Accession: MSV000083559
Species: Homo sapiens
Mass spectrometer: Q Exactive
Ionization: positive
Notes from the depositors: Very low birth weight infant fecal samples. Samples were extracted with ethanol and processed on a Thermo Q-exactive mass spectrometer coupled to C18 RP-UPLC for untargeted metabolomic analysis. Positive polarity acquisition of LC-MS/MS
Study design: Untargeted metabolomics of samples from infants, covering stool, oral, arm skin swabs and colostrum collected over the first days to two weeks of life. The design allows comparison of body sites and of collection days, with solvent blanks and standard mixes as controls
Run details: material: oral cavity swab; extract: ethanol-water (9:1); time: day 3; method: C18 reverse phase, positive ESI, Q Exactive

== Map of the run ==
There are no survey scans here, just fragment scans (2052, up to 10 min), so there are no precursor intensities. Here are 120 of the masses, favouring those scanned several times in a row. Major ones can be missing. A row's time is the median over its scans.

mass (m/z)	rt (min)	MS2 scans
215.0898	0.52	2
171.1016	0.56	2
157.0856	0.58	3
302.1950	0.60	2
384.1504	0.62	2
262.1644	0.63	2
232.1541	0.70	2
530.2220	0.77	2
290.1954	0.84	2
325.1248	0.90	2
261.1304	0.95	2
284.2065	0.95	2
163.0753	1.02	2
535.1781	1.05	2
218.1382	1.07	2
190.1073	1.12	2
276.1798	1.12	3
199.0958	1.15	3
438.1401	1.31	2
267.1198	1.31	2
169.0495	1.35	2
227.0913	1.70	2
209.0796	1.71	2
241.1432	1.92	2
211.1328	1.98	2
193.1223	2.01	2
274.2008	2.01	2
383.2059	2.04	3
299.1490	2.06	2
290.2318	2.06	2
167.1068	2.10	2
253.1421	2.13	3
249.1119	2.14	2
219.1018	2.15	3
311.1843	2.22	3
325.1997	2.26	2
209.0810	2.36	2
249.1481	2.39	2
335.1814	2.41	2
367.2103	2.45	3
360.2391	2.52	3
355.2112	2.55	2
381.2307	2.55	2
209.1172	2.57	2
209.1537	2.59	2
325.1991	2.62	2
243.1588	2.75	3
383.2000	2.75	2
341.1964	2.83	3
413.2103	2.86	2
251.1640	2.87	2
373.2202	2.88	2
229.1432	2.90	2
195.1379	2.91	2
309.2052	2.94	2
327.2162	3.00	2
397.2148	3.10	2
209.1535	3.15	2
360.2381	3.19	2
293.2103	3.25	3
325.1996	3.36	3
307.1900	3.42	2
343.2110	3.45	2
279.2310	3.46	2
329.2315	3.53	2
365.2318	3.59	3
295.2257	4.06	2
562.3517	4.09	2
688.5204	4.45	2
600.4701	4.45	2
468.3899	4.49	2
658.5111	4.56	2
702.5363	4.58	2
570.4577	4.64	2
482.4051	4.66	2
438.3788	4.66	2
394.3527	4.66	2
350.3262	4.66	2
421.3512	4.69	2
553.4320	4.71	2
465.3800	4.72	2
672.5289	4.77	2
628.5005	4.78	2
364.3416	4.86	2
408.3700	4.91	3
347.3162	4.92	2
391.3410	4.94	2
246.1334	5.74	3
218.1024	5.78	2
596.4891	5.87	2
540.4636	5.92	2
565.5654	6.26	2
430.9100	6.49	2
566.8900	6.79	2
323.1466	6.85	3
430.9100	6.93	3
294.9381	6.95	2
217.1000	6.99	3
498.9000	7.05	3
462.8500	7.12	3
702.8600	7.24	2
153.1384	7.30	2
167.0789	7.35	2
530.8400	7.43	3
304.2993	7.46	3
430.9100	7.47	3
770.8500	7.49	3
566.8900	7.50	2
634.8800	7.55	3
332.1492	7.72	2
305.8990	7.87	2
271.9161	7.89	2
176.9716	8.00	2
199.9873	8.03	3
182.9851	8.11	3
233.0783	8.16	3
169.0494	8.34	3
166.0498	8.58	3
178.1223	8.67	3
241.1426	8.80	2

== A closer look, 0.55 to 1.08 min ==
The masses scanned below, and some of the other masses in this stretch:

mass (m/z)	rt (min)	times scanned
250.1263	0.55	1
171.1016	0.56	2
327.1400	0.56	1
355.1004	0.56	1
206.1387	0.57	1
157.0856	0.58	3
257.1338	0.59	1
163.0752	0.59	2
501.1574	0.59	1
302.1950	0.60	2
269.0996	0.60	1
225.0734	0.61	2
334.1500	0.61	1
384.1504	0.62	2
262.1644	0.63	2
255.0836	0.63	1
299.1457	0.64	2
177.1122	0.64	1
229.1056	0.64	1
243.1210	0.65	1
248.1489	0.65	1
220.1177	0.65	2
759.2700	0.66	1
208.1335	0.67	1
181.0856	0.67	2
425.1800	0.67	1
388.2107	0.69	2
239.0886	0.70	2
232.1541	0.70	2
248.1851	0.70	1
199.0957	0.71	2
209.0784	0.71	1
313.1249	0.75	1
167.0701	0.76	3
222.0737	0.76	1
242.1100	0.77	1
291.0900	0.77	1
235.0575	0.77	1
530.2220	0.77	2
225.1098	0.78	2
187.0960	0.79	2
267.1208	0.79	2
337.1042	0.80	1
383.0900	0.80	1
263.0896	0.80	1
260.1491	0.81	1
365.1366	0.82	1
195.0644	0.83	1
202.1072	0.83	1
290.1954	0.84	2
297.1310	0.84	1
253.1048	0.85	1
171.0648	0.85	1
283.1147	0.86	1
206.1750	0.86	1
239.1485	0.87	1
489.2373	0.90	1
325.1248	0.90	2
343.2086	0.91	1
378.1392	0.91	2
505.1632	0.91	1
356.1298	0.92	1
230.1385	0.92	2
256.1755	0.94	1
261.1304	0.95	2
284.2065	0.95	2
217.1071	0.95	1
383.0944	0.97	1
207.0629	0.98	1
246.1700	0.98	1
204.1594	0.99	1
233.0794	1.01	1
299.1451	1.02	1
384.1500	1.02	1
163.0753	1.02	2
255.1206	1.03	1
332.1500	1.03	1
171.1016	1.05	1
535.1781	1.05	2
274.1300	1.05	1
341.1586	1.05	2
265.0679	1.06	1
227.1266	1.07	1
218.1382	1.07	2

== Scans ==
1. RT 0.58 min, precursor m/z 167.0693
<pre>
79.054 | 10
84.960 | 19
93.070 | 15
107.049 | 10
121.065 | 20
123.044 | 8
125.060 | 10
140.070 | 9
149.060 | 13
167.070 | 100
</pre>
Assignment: C9H11O3+; most likely C9H10O3 as [M+H]+. No structure assigned. Estimated probability 0.85.
Ranked candidates for C9H10O3 [M+H]+:
  3-(4-hydroxyphenyl)propionic acid, O=C(O)CCc1ccc(O)cc1: 0.14
  Paeonol, COc1ccc(C(C)=O)c(O)c1: 0.04
  other: 0.82
Assigned peaks:
  79.054 = C6H7+ (loss of C3H4O3)
  93.070 = C7H9+ (loss of C2H2O3)
  107.049 = C7H7O+ (loss of C2H4O2)
  121.065 = C8H9O+ (loss of CH2O2)
  123.044 = C7H7O2+ (loss of C2H4O)
  125.060 = C7H9O2+ (loss of C2H2O)
  149.060 = C9H9O2+ (loss of H2O)
  167.070 = C9H11O3+ precursor

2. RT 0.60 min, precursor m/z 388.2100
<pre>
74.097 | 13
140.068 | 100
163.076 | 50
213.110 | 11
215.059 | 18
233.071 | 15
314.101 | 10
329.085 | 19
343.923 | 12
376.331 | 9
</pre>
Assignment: Ion formula probably C22H30NO5+. This scan alone may not settle the call.

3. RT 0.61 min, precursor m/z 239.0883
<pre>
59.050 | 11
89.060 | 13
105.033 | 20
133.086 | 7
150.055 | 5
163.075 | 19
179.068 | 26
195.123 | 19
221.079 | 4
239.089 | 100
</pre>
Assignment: Ion formula probably C10H16NaO5+. This scan alone may not settle the call. Estimated probability 0.76.
Assigned peaks:
  59.050 = C3H7O+
  89.060 = C4H9O2+
  105.033 = C7H5O+
  163.075 = C10H11O2+
  179.068 = C8H12NaO3+ (loss of C2H4O2)
  221.079 = C10H14NaO4+ (loss of H2O)
  239.089 = C10H16NaO5+ precursor

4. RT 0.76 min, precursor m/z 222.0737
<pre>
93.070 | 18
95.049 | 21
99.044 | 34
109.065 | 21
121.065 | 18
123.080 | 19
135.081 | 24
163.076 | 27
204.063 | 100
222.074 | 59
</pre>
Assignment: C9H13NNaO4+; most likely C9H13NO4 as [M+Na]+. No structure assigned. This scan alone may not settle the call. Estimated probability 0.73.
Assigned peaks:
  93.070 = C7H9+
  95.049 = C6H7O+
  99.044 = C5H7O2+
  109.065 = C7H9O+
  121.065 = C8H9O+
  204.063 = C9H11NNaO3+ (loss of H2O)
  222.074 = C9H13NNaO4+ precursor

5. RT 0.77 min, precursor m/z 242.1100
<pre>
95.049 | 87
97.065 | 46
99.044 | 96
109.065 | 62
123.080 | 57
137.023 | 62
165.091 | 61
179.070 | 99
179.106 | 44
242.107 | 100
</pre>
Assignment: No annotation.

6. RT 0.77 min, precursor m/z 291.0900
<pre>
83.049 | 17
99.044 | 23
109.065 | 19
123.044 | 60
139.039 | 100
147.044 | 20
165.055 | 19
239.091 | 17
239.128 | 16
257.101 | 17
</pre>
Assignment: Ranked ion formulas (unconfirmed): C13H15N4O2S+ 0.37; C12H19O6S+ 0.13. Precursor loses H2S to 257.101.

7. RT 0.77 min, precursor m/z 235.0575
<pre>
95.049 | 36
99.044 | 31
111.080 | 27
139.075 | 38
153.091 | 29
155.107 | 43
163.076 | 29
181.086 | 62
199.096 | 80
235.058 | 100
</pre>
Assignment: Composition C10H12NaO5+; not identified further. Another ion of the same compound would help confirm this. Estimated probability 0.98.
Assigned peaks:
  95.049 = C6H7O+
  99.044 = C5H7O2+
  111.080 = C7H11O+
  139.075 = C8H11O2+ (loss of C2HNaO3)
  235.058 = C10H12NaO5+ precursor

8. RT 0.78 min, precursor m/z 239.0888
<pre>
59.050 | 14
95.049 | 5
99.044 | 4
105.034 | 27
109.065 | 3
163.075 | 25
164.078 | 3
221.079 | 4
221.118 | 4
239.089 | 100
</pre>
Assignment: Ion formula probably C10H16NaO5+. This scan alone may not settle the call. Estimated probability 0.80.
Assigned peaks:
  59.050 = C3H7O+
  95.049 = C6H7O+
  99.044 = C5H7O2+
  105.034 = C7H5O+
  109.065 = C7H9O+
  163.075 = C10H11O2+
  221.079 = C10H14NaO4+ (loss of H2O)
  239.089 = C10H16NaO5+ precursor

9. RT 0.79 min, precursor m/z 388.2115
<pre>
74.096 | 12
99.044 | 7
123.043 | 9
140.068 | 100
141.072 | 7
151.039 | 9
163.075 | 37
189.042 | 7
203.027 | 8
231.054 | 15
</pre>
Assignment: Ion formula probably C22H30NO5+. This scan alone may not settle the call.

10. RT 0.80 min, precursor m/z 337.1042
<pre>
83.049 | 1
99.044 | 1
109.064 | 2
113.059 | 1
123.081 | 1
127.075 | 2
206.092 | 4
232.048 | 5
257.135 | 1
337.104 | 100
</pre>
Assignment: Ion formula probably C18H18NaO5+. This scan alone may not settle the call. Estimated probability 0.67.
Assigned peaks:
  83.049 = C5H7O+
  99.044 = C5H7O2+
  109.064 = C7H9O+
  113.059 = C6H9O2+
  127.075 = C7H11O2+
  337.104 = C18H18NaO5+ precursor

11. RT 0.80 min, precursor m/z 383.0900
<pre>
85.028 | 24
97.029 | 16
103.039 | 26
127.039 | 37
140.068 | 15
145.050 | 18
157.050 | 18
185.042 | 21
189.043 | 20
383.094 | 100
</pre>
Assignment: Ion formula probably C15H20NaO10+. Estimated probability 0.65.
Ranked candidates for C15H20O10 [M+Na]+:
  Glucosyringic acid, COc1cc(C(=O)O)cc(OC)c1OC1OC(CO)C(O)C(O)C1O: 0.07
  O=C(O)C(O)Cc1ccc(OC2OC(CO)C(O)C(O)C2O)c(O)c1: 0.04
  other: 0.89
Assigned peaks:
  85.028 = C4H5O2+
  97.029 = C5H5O2+
  103.039 = C4H7O3+
  127.039 = C6H7O3+
  145.050 = C6H9O4+
  157.050 = C7H9O4+
  185.042 = C6H10NaO5+
  383.094 = C15H20NaO10+ precursor

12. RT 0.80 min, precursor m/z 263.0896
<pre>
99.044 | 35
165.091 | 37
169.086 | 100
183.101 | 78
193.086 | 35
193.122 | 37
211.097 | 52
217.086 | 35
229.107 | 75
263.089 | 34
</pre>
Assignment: No annotation.

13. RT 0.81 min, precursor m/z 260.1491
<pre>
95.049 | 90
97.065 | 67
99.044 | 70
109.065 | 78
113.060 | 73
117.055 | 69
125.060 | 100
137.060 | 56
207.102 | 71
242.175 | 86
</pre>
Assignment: Ion formula probably C12H22NO5+. Estimated probability 0.70.
Assigned peaks:
  95.049 = C6H7O+
  97.065 = C6H9O+
  99.044 = C5H7O2+
  109.065 = C7H9O+
  113.060 = C6H9O2+
  117.055 = C5H9O3+
  125.060 = C7H9O2+
  137.060 = C8H9O2+
  207.102 = C12H15O3+ (loss of 2 H2O + NH3)

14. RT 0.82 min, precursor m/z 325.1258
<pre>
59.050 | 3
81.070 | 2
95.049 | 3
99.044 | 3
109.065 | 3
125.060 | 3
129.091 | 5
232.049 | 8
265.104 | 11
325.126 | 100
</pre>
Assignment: Ion formula probably C14H22NaO7+. Estimated probability 0.51.
Assigned peaks:
  59.050 = C3H7O+
  81.070 = C6H9+
  95.049 = C6H7O+
  99.044 = C5H7O2+
  109.065 = C7H9O+
  125.060 = C7H9O2+
  129.091 = C7H13O2+
  265.104 = C12H18NaO5+ (loss of C2H4O2)
  325.126 = C14H22NaO7+ precursor

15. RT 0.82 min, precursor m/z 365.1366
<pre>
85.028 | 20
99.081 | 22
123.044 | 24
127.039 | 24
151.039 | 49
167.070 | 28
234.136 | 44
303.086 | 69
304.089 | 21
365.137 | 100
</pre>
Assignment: Ion formula probably C20H22NaO5+. Another ion of the same compound would help confirm this. Estimated probability 0.82.
Assigned peaks:
  85.028 = C4H5O2+
  99.081 = C6H11O+
  123.044 = C7H7O2+
  127.039 = C6H7O3+
  151.039 = C8H7O3+
  167.070 = C9H11O3+
  365.137 = C20H22NaO5+ precursor

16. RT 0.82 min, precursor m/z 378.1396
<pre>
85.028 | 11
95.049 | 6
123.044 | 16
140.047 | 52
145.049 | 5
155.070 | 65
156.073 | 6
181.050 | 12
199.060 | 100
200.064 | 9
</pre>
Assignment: [M+NH4]+ of C15H20O10: Glucosyringic acid, COc1cc(C(=O)O)cc(OC)c1OC1OC(CO)C(O)C(O)C1O, or an isomer much like it. Estimated probability 0.94. Likely class: Tannins.
Ranked candidates for C15H20O10 [M+NH4]+:
  Glucosyringic acid, COc1cc(C(=O)O)cc(OC)c1OC1OC(CO)C(O)C(O)C1O: 0.40
  Benzoic acid + 1O, 2MeO, O-Hex, COc1cc(C(=O)OC2OC(CO)C(O)C(O)C2O)cc(OC)c1O: 0.12
  other: 0.48
Assigned peaks:
  85.028 = C4H5O2+
  95.049 = C6H7O+
  123.044 = C7H7O2+
  145.049 = C6H9O4+
  155.070 = C8H11O3+
  181.050 = C9H9O4+
  199.060 = C9H11O5+

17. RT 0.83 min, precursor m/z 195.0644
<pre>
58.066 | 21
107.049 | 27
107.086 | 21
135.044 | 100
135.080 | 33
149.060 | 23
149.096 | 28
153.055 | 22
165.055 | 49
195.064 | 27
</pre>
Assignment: Composition C10H11O4+; not identified further. This scan alone may not settle the call. Estimated probability 0.98.
Assigned peaks:
  107.049 = C7H7O+ (loss of C3H4O3)
  107.086 = C8H11+ (loss of C2O4)
  135.044 = C8H7O2+ (loss of C2H4O2)
  149.060 = C9H9O2+ (loss of CH2O2)
  153.055 = C8H9O3+ (loss of C2H2O)
  165.055 = C9H9O3+ (loss of CH2O)
  195.064 = C10H11O4+ precursor

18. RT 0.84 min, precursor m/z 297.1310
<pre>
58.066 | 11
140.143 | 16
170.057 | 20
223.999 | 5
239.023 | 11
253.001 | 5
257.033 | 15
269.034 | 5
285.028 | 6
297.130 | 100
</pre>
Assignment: Ion formula probably C13H22NaO6+. Another ion of the same compound would help confirm this.

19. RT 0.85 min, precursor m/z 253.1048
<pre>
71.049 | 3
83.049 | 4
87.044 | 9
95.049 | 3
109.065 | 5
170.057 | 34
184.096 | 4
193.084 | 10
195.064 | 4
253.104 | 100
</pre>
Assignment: C11H18NaO5+; most likely C11H18O5 as [M+Na]+. No structure assigned. This scan alone may not settle the call. Estimated probability 0.76.
Assigned peaks:
  71.049 = C4H7O+
  83.049 = C5H7O+
  87.044 = C4H7O2+
  95.049 = C6H7O+
  109.065 = C7H9O+
  193.084 = C9H14NaO3+ (loss of C2H4O2)
  253.104 = C11H18NaO5+ precursor

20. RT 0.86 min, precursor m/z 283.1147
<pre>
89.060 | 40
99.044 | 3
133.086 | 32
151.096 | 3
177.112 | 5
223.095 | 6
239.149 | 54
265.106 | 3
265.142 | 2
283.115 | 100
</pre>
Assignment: Ion formula probably C12H20NaO6+. This scan alone may not settle the call. Estimated probability 0.81.
Assigned peaks:
  89.060 = C4H9O2+
  99.044 = C5H7O2+
  151.096 = C6H15O4+
  177.112 = C8H17O4+
  223.095 = C10H16NaO4+ (loss of C2H4O2)
  265.106 = C12H18NaO5+ (loss of H2O)
  283.115 = C12H20NaO6+ precursor

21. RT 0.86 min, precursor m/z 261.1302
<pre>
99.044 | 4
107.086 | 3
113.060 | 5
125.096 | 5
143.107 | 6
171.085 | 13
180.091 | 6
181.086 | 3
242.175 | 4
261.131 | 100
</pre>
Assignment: Composition C10H22NaO6+; not identified further. Another ion of the same compound would help confirm this. Estimated probability 0.93.
Assigned peaks:
  99.044 = C5H7O2+
  107.086 = C8H11+
  113.060 = C6H9O2+
  143.107 = C8H15O2+
  261.131 = C10H22NaO6+ precursor

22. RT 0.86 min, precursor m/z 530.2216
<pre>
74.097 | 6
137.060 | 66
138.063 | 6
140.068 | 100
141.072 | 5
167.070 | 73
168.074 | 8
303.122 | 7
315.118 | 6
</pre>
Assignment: C24H36NO12+; most likely C24H32O12 as [M+NH4]+. No structure assigned. This scan alone may not settle the call. Estimated probability 0.92.
Assigned peaks:
  137.060 = C8H9O2+
  167.070 = C9H11O3+
  303.122 = C17H19O5+

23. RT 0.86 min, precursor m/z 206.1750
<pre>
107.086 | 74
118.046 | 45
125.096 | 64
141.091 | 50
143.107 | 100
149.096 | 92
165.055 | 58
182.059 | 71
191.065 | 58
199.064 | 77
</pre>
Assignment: C10H24NO3+; most likely C10H20O3 as [M+NH4]+. No structure assigned. Much of the strong signal is not assigned to this ion.

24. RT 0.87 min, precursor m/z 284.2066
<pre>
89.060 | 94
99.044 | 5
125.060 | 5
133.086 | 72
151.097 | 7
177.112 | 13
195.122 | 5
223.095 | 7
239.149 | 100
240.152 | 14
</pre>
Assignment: Tentatively 3,6,9,12,15-Pentaoxaheptadecan-1-ol, CCOCCOCCOCCOCCOCCO (C12H26O6, [M+NH4]+). Estimated probability 0.53.
Ranked candidates for C12H26O6 [M+NH4]+:
  3,6,9,12,15-Pentaoxaheptadecan-1-ol, CCOCCOCCOCCOCCOCCO: 0.53
  other: 0.47
Assigned peaks:
  89.060 = C4H9O2+
  99.044 = C5H7O2+
  125.060 = C7H9O2+
  151.097 = C6H15O4+
  195.122 = C8H19O5+ (loss of C4H11NO)
  239.149 = C10H23O6+ (loss of C2H7N)

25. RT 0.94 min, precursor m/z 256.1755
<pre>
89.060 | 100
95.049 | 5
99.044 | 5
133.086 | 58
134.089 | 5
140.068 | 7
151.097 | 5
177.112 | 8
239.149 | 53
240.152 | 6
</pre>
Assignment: Tentatively pentaethylene glycol, OCCOCCOCCOCCOCCO (C10H22O6, [M+NH4]+). Estimated probability 0.61.
Ranked candidates for C10H22O6 [M+NH4]+:
  pentaethylene glycol, OCCOCCOCCOCCOCCO: 0.61
  other: 0.39
Assigned peaks:
  89.060 = C4H9O2+
  95.049 = C6H7O+
  99.044 = C5H7O2+
  151.097 = C6H15O4+
  177.112 = C8H17O4+
  239.149 = C10H23O6+ (loss of NH3)

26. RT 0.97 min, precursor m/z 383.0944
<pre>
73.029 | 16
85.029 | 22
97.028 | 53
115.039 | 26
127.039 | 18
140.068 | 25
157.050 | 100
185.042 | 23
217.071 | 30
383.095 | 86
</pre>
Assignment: Elutes with scan 16, and together they fit one molecule, C15H20O10, as [M+NH4]+ there and [M+Na]+ here. So this ion is probably C15H20NaO10+.
Assigned peaks:
  73.029 = C3H5O2+
  85.029 = C4H5O2+
  97.028 = C5H5O2+
  115.039 = C5H7O3+
  127.039 = C6H7O3+
  157.050 = C7H9O4+
  185.042 = C6H10NaO5+
  217.071 = C9H13O6+
  383.095 = C15H20NaO10+ precursor

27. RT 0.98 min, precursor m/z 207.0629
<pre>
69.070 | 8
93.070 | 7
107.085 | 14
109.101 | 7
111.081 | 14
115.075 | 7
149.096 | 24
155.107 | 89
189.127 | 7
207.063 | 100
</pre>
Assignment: Ion formula probably C9H12NaO4+.

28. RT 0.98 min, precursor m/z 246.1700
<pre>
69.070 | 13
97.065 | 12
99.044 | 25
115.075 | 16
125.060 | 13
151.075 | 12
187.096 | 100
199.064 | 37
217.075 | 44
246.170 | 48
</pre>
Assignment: C12H24NO4+; most likely C12H24NO4 as [M]+. No structure assigned. Estimated probability 0.77.
Ranked candidates for C12H24NO4 [M]+:
  2-(6-carboxyhexanoyloxy)ethyl-trimethylazanium, C[N+](C)(C)CCOC(=O)CCCCCC(=O)O (in silico): 0.12
  other: 0.88
Assigned peaks:
  69.070 = C5H9+
  97.065 = C6H9O+
  99.044 = C5H7O2+
  115.075 = C6H11O2+
  125.060 = C7H9O2+
  151.075 = C9H11O2+
  187.096 = C9H15O4+ (loss of C3H9N)
  246.170 = C12H24NO4+ precursor

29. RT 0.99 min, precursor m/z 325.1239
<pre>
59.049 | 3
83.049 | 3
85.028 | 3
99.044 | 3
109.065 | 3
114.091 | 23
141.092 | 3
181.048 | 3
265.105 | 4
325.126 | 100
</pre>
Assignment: Ion formula probably C14H22NaO7+. This scan alone may not settle the call. Estimated probability 0.68.
Assigned peaks:
  59.049 = C3H7O+
  83.049 = C5H7O+
  85.028 = C4H5O2+
  99.044 = C5H7O2+
  109.065 = C7H9O+
  141.092 = C8H13O2+
  265.105 = C12H18NaO5+ (loss of C2H4O2)
  325.126 = C14H22NaO7+ precursor

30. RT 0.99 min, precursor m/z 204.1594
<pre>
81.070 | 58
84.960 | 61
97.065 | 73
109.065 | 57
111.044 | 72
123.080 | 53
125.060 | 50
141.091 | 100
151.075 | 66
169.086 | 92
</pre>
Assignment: C10H22NO3+; most likely C10H18O3 as [M+NH4]+. No structure assigned. Estimated probability 0.76.
Assigned peaks:
  81.070 = C6H9+
  97.065 = C6H9O+
  109.065 = C7H9O+
  111.044 = C6H7O2+
  141.091 = C8H13O2+

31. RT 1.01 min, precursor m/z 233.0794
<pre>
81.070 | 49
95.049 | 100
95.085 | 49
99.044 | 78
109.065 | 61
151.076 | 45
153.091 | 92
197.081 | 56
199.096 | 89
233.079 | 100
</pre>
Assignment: Ion formula probably C11H14NaO4+. This scan alone may not settle the call. Estimated probability 0.86.
Assigned peaks:
  81.070 = C6H9+
  95.049 = C6H7O+
  95.085 = C7H11+
  99.044 = C5H7O2+
  109.065 = C7H9O+
  151.076 = C9H11O2+ (loss of C2H3NaO2)
  153.091 = C9H13O2+ (loss of C2HNaO2)
  197.081 = C10H13O4+ (loss of CHNa)
  233.079 = C11H14NaO4+ precursor

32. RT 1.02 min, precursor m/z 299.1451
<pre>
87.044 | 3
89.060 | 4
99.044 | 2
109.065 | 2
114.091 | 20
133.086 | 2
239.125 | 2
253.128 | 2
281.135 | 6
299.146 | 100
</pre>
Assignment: Ranked ion formulas (unconfirmed): C10H23N2O8+ 0.37. Precursor loses H2O to 281.135. Small ions: 89.060 C4H9O2+, 87.044 C4H7O2+.

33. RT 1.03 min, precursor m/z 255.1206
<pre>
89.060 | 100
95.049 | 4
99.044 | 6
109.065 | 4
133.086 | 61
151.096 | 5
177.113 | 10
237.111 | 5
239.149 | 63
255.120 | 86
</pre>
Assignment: Ion formula probably C11H20NaO5+. This scan alone may not settle the call. Estimated probability 0.74.
Assigned peaks:
  89.060 = C4H9O2+
  95.049 = C6H7O+
  99.044 = C5H7O2+
  151.096 = C6H15O4+
  177.113 = C8H17O4+ (loss of C3H3NaO)
  237.111 = C11H18NaO4+ (loss of H2O)
  255.120 = C11H20NaO5+ precursor

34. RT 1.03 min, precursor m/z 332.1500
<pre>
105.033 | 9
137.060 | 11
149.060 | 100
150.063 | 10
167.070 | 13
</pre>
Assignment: Tentatively Diethylene glycol dibenzoate, O=C(OCCOCCOC(=O)c1ccccc1)c1ccccc1 (C18H18O5, [M+NH4]+). Estimated probability 0.69.
Ranked candidates for C18H18O5 [M+NH4]+:
  Diethylene glycol dibenzoate, O=C(OCCOCCOC(=O)c1ccccc1)c1ccccc1: 0.69
  other: 0.31
Assigned peaks:
  105.033 = C7H5O+
  137.060 = C8H9O2+
  149.060 = C9H9O2+
  167.070 = C9H11O3+

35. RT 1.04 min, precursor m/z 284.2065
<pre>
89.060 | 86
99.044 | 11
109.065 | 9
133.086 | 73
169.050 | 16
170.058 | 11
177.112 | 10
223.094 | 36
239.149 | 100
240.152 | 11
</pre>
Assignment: C12H30NO6+; most likely C12H26O6 as [M+NH4]+. No structure assigned. Estimated probability 0.86.
Ranked candidates for C12H26O6 [M+NH4]+:
  3,6,9,12,15-Pentaoxaheptadecan-1-ol, CCOCCOCCOCCOCCOCCO: 0.54
  other: 0.46
Assigned peaks:
  89.060 = C4H9O2+
  99.044 = C5H7O2+
  109.065 = C7H9O+
  239.149 = C10H23O6+ (loss of C2H7N)

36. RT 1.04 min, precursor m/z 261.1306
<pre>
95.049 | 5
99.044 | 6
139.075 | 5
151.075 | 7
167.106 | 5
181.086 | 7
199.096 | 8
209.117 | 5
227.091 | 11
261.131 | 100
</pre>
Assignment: Comes out with scan 25, and the two masses fit one molecule, C10H22O6, as [M+NH4]+ there and [M+Na]+ here. That would make the ion C10H22NaO6+.
Assigned peaks:
  95.049 = C6H7O+
  99.044 = C5H7O2+
  139.075 = C8H11O2+
  151.075 = C9H11O2+
  167.106 = C10H15O2+
  261.131 = C10H22NaO6+ precursor

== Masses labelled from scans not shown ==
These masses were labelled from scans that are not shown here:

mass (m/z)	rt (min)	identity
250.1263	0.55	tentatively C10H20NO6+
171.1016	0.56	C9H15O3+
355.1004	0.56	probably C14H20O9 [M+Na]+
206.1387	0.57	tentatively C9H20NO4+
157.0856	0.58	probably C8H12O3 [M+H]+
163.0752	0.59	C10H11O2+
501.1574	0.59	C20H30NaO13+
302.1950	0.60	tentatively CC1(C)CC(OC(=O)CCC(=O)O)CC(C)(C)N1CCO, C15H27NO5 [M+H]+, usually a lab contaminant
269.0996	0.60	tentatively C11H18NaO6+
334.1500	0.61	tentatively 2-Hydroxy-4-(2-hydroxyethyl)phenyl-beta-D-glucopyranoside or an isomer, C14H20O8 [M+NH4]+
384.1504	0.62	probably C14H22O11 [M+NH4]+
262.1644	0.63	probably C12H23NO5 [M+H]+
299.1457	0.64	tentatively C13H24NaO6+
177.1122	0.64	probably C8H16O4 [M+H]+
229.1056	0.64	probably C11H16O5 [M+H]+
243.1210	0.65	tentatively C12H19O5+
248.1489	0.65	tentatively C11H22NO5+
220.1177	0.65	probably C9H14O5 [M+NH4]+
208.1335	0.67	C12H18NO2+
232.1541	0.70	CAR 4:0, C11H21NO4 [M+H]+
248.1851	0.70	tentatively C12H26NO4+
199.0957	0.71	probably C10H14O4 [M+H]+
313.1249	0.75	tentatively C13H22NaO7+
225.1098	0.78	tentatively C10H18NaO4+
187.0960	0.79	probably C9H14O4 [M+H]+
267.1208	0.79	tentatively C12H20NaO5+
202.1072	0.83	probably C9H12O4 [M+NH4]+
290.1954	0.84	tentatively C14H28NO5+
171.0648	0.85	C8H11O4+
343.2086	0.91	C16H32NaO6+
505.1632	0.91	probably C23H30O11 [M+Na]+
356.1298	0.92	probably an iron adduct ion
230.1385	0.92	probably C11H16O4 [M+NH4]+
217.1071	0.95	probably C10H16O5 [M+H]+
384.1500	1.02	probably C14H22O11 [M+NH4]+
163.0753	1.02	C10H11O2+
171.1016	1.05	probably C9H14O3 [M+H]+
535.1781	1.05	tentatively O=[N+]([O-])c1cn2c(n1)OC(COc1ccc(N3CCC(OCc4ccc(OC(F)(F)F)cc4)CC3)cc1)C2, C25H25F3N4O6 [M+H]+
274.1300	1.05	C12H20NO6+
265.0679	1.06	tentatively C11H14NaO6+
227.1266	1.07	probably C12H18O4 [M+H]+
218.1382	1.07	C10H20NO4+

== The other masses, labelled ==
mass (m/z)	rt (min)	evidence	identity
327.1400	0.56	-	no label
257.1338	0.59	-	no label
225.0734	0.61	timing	probably [M+Na]+ of the molecule that gives 220.1177 (C9H14O5)
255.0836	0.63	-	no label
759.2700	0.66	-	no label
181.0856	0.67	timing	probably [M+H-H2O]+ of the molecule that gives 199.0957 (C10H14O4)
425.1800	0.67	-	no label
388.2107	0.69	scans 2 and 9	tentatively C22H30NO5+
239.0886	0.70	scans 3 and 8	tentatively C10H16NaO5+
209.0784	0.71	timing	probably [M+Na]+ of the molecule that gives 187.0960 (C9H14O4)
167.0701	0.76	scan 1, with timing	probably [M+H-H2O]+ of the molecule that gives 202.1072 (C9H12O4)
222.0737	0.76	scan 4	probably C9H13NO4 [M+Na]+
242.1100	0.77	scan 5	no label
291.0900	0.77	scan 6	no label
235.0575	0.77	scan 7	probably C10H12NaO5+
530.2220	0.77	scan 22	probably C24H32O12 [M+NH4]+
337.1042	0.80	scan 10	tentatively C18H18NaO5+
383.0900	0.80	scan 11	tentatively C15H20NaO10+
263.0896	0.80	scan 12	no label
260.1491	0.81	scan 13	tentatively C12H22NO5+
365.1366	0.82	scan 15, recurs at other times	tentatively C20H22NaO5+ (perhaps background, or a peak's tail)
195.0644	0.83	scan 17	probably C10H11O4+
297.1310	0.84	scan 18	tentatively C13H22NaO6+
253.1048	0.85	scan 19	probably C11H18O5 [M+Na]+
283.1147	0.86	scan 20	tentatively C12H20NaO6+
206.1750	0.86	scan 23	probably C10H20O3 [M+NH4]+ (the spectrum may be mixed)
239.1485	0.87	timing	probably [M+H]+ of the molecule that gives 256.1755 (tentatively pentaethylene glycol), usually a lab contaminant
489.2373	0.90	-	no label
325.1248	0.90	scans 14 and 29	tentatively C14H22NaO7+
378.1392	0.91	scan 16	Glucosyringic acid or an isomer, C15H20O10 [M+NH4]+
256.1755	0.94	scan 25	tentatively pentaethylene glycol, C10H22O6 [M+NH4]+, usually a lab contaminant
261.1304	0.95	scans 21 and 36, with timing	probably [M+Na]+ of the molecule that gives 256.1755 (tentatively pentaethylene glycol), usually a lab contaminant
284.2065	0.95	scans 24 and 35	tentatively 3,6,9,12,15-Pentaoxaheptadecan-1-ol, C12H26O6 [M+NH4]+, usually a lab contaminant
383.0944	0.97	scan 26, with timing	probably [M+Na]+ of the molecule that gives 378.1392 (Glucosyringic acid or an isomer)
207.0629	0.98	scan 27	tentatively C9H12NaO4+
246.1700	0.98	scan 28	probably C12H24NO4 [M]+
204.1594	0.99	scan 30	probably C10H18O3 [M+NH4]+
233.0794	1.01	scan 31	tentatively C11H14NaO4+
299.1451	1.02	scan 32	no label
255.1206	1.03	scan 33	tentatively C11H20NaO5+
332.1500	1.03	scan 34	tentatively Diethylene glycol dibenzoate, C18H18O5 [M+NH4]+, usually a lab contaminant
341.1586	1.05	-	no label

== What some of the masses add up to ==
- At 0.65 min, 2 masses probably come from one molecule, C9H14O5: 220.1177 [M+NH4]+ and 225.0734 [M+Na]+.
- At 0.71 min, 2 masses probably come from one molecule, C10H14O4: 199.0957 [M+H]+ and 181.0856 [M+H-H2O]+.
- At 0.79 min, 2 masses probably come from one molecule, C9H14O4: 187.0960 [M+H]+ and 209.0784 [M+Na]+.
- At 0.83 min, 2 masses probably come from one molecule, C9H12O4: 202.1072 [M+NH4]+ and 167.0701 [M+H-H2O]+.
- At 0.91 min, 2 masses probably come from one molecule, Glucosyringic acid or an isomer (C15H20O10): 378.1392 [M+NH4]+ and 383.0944 [M+Na]+.
- At 0.94 min, 3 masses probably come from one molecule, tentatively pentaethylene glycol (C10H22O6), usually a lab contaminant: 256.1755 [M+NH4]+, 239.1485 [M+H]+ and 261.1304 [M+Na]+.